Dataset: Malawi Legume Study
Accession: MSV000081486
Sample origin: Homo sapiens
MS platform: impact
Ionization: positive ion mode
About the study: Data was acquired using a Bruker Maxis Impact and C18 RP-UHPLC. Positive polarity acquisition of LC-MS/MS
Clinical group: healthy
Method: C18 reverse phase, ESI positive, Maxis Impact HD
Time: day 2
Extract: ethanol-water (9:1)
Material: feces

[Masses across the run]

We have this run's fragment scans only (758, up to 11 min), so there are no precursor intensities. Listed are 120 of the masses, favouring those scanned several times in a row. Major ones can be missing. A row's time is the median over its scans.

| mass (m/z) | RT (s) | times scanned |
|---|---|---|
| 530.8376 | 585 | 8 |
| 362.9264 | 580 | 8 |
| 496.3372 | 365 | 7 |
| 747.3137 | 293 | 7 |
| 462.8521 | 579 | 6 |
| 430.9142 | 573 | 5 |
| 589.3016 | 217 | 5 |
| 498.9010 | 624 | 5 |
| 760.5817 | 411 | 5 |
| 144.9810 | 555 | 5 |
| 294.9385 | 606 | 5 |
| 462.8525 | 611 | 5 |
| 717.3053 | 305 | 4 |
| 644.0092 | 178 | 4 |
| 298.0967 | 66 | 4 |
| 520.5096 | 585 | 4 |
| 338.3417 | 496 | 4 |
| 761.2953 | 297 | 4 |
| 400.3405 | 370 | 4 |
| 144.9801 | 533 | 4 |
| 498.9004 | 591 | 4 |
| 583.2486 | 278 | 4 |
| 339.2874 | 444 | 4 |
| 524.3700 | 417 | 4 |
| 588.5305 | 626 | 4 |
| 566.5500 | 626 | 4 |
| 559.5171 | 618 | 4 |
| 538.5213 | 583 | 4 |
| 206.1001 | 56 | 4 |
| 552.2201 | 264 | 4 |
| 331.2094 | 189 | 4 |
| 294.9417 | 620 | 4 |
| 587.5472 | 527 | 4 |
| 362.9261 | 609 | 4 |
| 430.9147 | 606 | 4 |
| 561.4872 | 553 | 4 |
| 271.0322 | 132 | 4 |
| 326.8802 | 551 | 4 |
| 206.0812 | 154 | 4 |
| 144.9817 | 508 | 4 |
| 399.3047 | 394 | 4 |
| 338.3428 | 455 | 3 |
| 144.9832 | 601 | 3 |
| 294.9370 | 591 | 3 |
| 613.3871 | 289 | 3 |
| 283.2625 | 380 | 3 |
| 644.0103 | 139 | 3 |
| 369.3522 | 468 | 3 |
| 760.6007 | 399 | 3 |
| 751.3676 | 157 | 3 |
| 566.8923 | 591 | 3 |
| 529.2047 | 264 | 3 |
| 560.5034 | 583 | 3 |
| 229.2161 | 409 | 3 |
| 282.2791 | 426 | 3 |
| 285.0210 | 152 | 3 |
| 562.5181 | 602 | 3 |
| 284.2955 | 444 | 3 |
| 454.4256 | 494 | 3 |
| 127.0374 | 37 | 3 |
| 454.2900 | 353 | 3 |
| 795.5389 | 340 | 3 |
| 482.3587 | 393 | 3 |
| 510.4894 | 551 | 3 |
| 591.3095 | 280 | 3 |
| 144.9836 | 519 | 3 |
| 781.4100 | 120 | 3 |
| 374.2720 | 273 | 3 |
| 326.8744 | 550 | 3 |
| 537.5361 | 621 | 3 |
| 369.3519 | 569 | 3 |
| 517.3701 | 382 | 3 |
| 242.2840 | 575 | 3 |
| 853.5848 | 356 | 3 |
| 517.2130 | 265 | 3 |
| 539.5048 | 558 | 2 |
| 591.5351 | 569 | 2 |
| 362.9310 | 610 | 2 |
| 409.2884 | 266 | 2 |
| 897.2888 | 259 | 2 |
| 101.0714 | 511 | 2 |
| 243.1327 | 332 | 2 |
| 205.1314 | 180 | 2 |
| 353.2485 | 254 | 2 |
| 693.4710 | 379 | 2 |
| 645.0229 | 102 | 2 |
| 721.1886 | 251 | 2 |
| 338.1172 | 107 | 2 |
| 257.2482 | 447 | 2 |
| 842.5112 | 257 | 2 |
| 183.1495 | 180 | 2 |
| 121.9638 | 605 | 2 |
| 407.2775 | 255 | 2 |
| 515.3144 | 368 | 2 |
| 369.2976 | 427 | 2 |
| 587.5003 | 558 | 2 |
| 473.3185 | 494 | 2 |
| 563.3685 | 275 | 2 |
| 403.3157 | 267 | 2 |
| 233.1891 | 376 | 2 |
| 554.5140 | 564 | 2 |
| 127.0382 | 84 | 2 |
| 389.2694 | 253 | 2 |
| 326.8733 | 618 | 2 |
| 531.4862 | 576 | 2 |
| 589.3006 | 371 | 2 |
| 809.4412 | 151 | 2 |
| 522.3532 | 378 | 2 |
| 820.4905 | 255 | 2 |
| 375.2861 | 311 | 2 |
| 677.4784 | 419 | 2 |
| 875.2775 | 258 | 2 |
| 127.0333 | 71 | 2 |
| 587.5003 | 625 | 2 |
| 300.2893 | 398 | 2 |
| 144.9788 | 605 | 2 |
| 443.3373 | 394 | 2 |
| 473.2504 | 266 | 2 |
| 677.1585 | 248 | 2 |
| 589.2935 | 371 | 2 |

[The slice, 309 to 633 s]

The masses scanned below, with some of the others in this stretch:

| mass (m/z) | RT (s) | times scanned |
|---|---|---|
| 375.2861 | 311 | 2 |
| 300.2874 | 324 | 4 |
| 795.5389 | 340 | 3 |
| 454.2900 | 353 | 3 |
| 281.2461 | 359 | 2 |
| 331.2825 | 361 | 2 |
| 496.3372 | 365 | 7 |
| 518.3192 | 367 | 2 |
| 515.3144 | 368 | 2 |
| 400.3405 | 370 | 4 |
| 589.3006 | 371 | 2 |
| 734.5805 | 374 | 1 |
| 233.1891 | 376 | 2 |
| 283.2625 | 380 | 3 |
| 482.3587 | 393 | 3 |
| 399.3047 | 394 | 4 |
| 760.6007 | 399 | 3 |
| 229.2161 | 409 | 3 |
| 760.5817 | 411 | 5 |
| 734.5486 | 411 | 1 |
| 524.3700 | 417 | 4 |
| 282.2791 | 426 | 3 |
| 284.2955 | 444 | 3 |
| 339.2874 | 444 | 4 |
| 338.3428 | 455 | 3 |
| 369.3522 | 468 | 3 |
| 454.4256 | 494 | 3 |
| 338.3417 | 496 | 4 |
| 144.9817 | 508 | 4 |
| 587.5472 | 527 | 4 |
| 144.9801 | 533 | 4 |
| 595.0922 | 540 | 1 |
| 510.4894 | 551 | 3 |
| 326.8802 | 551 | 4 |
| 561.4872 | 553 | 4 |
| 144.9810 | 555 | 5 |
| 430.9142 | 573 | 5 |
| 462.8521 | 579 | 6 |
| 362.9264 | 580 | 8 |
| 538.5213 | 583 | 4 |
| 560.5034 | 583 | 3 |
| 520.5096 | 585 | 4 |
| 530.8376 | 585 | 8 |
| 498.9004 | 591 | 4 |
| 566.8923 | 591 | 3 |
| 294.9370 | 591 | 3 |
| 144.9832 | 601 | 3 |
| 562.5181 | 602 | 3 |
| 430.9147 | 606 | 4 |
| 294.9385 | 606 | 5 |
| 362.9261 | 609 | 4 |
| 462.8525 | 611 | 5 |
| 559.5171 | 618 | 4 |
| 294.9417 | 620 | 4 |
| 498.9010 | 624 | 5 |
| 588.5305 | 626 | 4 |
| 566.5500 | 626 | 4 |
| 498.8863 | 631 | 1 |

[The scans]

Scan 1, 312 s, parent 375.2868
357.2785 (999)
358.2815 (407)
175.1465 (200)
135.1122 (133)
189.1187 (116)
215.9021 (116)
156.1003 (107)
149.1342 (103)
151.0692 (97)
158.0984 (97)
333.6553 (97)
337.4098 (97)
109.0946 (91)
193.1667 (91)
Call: The ion is C24H39O3+. This scan alone may not settle the call.

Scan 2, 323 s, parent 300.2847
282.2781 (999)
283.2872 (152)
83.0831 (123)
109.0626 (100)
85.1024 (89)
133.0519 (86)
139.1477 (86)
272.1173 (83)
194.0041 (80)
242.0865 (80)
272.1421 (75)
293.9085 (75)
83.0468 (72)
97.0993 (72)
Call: Fragments with one fitting formula: 85.1024 C6H13+. Formula: undetermined. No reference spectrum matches.

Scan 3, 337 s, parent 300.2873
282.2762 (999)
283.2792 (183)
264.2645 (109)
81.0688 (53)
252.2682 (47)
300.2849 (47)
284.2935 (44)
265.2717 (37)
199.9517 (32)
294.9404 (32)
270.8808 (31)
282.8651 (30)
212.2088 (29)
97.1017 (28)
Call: The ion is C18H38NO2+. This scan alone may not settle the call.

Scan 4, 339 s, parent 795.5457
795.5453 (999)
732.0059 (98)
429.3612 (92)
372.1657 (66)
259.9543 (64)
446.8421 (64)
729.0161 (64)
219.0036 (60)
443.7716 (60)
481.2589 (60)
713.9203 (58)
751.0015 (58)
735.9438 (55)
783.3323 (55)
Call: Best ion formula, uncertain: C39H80NaO14+. Another ion of the same compound would help confirm this.

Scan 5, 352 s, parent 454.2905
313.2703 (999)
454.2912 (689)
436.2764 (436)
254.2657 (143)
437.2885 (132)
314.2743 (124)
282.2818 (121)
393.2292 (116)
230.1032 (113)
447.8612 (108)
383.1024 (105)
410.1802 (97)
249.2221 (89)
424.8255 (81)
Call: Best ion formula, uncertain: C21H45NO7P+.

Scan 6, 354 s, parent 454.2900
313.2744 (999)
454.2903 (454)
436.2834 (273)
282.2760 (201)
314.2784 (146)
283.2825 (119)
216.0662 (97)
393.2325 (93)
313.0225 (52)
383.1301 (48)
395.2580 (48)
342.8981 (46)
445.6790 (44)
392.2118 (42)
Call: Likely the lipid LPE 16:0 (C21H44NO7P, [M+H]+). This scan alone may not settle the call.
Peaks:
454.2903: precursor
436.2834: C21H43NO6P+ (loss of H2O)
395.2580: C19H40O6P+ (loss of C2H5NO)
313.2744: C19H37O3+ (loss of C2H8NO4P)

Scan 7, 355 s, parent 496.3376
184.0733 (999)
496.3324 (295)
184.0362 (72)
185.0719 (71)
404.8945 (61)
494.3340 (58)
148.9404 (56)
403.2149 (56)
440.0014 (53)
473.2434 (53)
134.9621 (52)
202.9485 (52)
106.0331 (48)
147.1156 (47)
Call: Best ion formula, uncertain: C24H51NO7P+. Class: Glycerophospholipids.
Peaks:
184.0733: C5H15NO4P+
184.0362: C4H11NO5P+

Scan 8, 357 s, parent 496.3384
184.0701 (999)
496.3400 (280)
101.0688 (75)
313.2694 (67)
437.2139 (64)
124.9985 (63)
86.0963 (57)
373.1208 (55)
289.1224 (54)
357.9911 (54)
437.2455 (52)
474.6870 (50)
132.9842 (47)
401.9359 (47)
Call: The ion is C24H51NO7P+.

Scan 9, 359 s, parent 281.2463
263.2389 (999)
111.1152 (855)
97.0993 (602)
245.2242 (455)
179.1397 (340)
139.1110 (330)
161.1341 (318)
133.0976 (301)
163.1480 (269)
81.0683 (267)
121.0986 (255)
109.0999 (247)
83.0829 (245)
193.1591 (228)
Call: The ion is C18H33O2+. This scan alone may not settle the call. Some main peaks are unassigned, so the spectrum may be mixed.

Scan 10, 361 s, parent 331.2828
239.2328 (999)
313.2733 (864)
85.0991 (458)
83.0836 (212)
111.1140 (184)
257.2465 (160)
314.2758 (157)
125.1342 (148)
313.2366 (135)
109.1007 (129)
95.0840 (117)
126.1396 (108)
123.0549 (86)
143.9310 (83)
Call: Best ion formula, uncertain: C19H39O4+. Some main peaks are unassigned, so the spectrum may be mixed.

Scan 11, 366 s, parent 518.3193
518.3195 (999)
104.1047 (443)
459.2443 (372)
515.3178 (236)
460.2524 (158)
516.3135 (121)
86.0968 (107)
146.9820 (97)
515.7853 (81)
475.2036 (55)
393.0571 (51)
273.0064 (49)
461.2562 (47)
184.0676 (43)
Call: Best ion formula, uncertain: C24H50NNaO7P+.

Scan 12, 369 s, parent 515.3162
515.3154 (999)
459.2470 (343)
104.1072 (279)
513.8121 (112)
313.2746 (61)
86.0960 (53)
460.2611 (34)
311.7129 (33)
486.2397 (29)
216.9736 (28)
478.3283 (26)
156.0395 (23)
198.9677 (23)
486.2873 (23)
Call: Fragments with one fitting formula: 104.1072 C5H14NO+, 86.0960 C5H12N+. Formula: undetermined. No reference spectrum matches.

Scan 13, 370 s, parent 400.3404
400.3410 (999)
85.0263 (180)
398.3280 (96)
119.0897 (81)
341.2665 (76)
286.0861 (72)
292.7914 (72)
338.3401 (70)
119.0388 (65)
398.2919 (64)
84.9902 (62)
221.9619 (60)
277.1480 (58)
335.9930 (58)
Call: The ion is C23H46NO4+. This scan alone may not settle the call.

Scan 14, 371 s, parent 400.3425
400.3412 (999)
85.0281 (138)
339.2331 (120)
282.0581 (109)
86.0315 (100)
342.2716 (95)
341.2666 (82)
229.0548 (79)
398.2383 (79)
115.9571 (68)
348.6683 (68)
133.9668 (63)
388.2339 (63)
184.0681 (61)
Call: Best ion formula, uncertain: C23H46NO4+.

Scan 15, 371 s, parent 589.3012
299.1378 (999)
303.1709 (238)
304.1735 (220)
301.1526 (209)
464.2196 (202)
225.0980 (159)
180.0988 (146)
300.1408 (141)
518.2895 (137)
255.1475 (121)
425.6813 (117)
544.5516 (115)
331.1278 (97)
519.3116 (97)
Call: Best ion formula, uncertain: C33H41N4O6+. Class: Tetrapyrroles and derivatives.
Peaks:
518.2895: C32H40NO5+ (loss of CHN3O)
331.1278: C17H19N2O5+
303.1709: C17H23N2O3+
299.1378: C17H19N2O3+
255.1475: C16H19N2O+
225.0980: C9H13N4O3+
180.0988: C5H14N3O4+

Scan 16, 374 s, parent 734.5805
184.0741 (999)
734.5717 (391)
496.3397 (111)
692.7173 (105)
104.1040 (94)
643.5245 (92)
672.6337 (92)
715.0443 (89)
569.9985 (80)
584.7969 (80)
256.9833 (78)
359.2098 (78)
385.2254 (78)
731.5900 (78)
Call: Best ion formula, uncertain: C39H81N3O7P+.
Peaks:
496.3397: C24H51NO7P+
184.0741: C5H15NO4P+

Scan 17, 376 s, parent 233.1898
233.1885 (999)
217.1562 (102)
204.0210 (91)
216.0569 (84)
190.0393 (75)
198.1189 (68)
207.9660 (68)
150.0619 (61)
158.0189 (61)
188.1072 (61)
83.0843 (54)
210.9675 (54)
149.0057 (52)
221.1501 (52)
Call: Best ion formula, uncertain: C16H25O+. This scan alone may not settle the call.

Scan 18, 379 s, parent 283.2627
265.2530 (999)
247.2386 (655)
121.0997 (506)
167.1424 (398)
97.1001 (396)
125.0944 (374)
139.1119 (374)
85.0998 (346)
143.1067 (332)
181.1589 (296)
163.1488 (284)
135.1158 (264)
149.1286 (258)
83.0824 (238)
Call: The ion is C18H35O2+.

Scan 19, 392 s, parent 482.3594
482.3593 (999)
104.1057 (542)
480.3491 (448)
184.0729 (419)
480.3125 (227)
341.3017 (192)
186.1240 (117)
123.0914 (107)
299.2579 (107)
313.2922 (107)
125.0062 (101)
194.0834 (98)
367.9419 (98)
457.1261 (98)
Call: The ion is C24H53NO6P+. This scan alone may not settle the call.

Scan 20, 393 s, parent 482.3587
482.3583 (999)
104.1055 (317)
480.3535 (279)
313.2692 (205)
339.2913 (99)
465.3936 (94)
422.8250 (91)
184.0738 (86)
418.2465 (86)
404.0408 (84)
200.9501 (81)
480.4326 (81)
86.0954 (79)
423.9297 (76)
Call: The ion is C24H53NO6P+. This scan alone may not settle the call.

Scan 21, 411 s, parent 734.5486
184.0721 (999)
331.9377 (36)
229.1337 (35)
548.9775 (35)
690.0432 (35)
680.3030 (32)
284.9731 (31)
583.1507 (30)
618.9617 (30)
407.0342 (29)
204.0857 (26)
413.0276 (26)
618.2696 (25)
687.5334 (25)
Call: Best ion formula, uncertain: C43H77NO6P+.
Peaks:
184.0721: C5H15NO4P+

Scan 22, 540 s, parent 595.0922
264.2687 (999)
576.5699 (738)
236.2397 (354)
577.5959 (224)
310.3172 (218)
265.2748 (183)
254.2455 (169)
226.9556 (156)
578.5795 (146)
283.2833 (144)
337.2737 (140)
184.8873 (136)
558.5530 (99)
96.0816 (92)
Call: Fragments with one fitting formula: 96.0816 C6H10N+. Formula: undetermined. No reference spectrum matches.

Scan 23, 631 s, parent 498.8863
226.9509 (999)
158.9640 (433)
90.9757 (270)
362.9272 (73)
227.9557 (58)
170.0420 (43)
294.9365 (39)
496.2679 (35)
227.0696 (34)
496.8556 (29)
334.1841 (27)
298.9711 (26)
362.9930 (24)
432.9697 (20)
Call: Likely inorganic or metal-containing ion.

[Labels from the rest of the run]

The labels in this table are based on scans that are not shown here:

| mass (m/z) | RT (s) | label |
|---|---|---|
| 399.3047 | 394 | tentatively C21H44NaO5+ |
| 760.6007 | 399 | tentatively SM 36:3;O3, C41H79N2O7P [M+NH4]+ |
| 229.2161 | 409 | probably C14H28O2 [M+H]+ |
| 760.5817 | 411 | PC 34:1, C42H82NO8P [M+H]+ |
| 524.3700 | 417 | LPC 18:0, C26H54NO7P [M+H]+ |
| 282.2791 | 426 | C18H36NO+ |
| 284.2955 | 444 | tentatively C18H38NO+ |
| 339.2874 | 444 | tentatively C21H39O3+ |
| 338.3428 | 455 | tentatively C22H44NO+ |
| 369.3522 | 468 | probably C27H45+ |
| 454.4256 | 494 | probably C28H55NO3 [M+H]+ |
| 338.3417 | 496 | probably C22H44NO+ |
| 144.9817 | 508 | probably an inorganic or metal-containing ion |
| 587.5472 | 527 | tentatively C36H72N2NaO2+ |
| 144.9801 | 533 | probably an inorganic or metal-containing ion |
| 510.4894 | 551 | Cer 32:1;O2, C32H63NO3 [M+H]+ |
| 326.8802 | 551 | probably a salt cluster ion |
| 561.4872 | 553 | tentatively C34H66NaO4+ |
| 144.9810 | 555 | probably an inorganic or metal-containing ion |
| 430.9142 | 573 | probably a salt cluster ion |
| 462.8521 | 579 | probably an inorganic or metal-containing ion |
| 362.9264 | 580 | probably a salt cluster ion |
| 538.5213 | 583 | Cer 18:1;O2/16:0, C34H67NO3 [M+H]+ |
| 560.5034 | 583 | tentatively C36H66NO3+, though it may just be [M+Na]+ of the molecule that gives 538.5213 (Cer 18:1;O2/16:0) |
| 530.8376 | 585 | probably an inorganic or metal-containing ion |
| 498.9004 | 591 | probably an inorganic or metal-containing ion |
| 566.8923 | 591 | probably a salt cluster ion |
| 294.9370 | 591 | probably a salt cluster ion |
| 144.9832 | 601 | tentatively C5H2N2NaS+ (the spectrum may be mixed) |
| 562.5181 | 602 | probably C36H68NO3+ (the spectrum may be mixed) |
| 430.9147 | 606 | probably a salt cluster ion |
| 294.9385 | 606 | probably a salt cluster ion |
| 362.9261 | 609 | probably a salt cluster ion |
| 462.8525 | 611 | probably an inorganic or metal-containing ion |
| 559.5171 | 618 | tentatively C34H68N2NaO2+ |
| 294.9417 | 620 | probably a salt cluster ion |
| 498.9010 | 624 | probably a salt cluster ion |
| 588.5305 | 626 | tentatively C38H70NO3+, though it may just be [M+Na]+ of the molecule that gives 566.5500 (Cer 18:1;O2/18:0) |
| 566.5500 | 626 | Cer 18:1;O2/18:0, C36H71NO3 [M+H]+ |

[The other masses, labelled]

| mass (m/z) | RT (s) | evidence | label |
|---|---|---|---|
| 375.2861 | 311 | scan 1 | probably C24H39O3+ |
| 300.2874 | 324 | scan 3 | probably C18H38NO2+ |
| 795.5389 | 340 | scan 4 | tentatively C39H80NaO14+ |
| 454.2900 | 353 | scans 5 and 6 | likely LPE 16:0, C21H44NO7P [M+H]+ |
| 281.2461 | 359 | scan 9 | probably C18H33O2+ (the spectrum may be mixed) |
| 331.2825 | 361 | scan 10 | tentatively C19H39O4+ (the spectrum may be mixed) |
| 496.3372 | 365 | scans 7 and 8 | tentatively C24H51NO7P+ |
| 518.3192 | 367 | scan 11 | tentatively C24H50NNaO7P+ |
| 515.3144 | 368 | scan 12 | no label |
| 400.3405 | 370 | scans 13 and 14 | probably C23H46NO4+ |
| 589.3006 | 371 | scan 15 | tentatively C33H41N4O6+ |
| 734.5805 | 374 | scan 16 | tentatively C39H81N3O7P+ |
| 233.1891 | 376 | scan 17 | tentatively C16H25O+ |
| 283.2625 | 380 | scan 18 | probably C18H35O2+ |
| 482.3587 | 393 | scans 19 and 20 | probably C24H53NO6P+ |
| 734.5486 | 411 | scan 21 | tentatively C43H77NO6P+ |
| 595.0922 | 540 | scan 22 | no label |
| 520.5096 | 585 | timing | probably [M+H-H2O]+ of the molecule that gives 538.5213 (Cer 18:1;O2/16:0) |
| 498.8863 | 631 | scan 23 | probably an inorganic or metal-containing ion |

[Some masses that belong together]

- At 583 s, 2 masses probably come from one molecule, Cer 18:1;O2/16:0 (C34H67NO3): 538.5213 [M+H]+ and 520.5096 [M+H-H2O]+.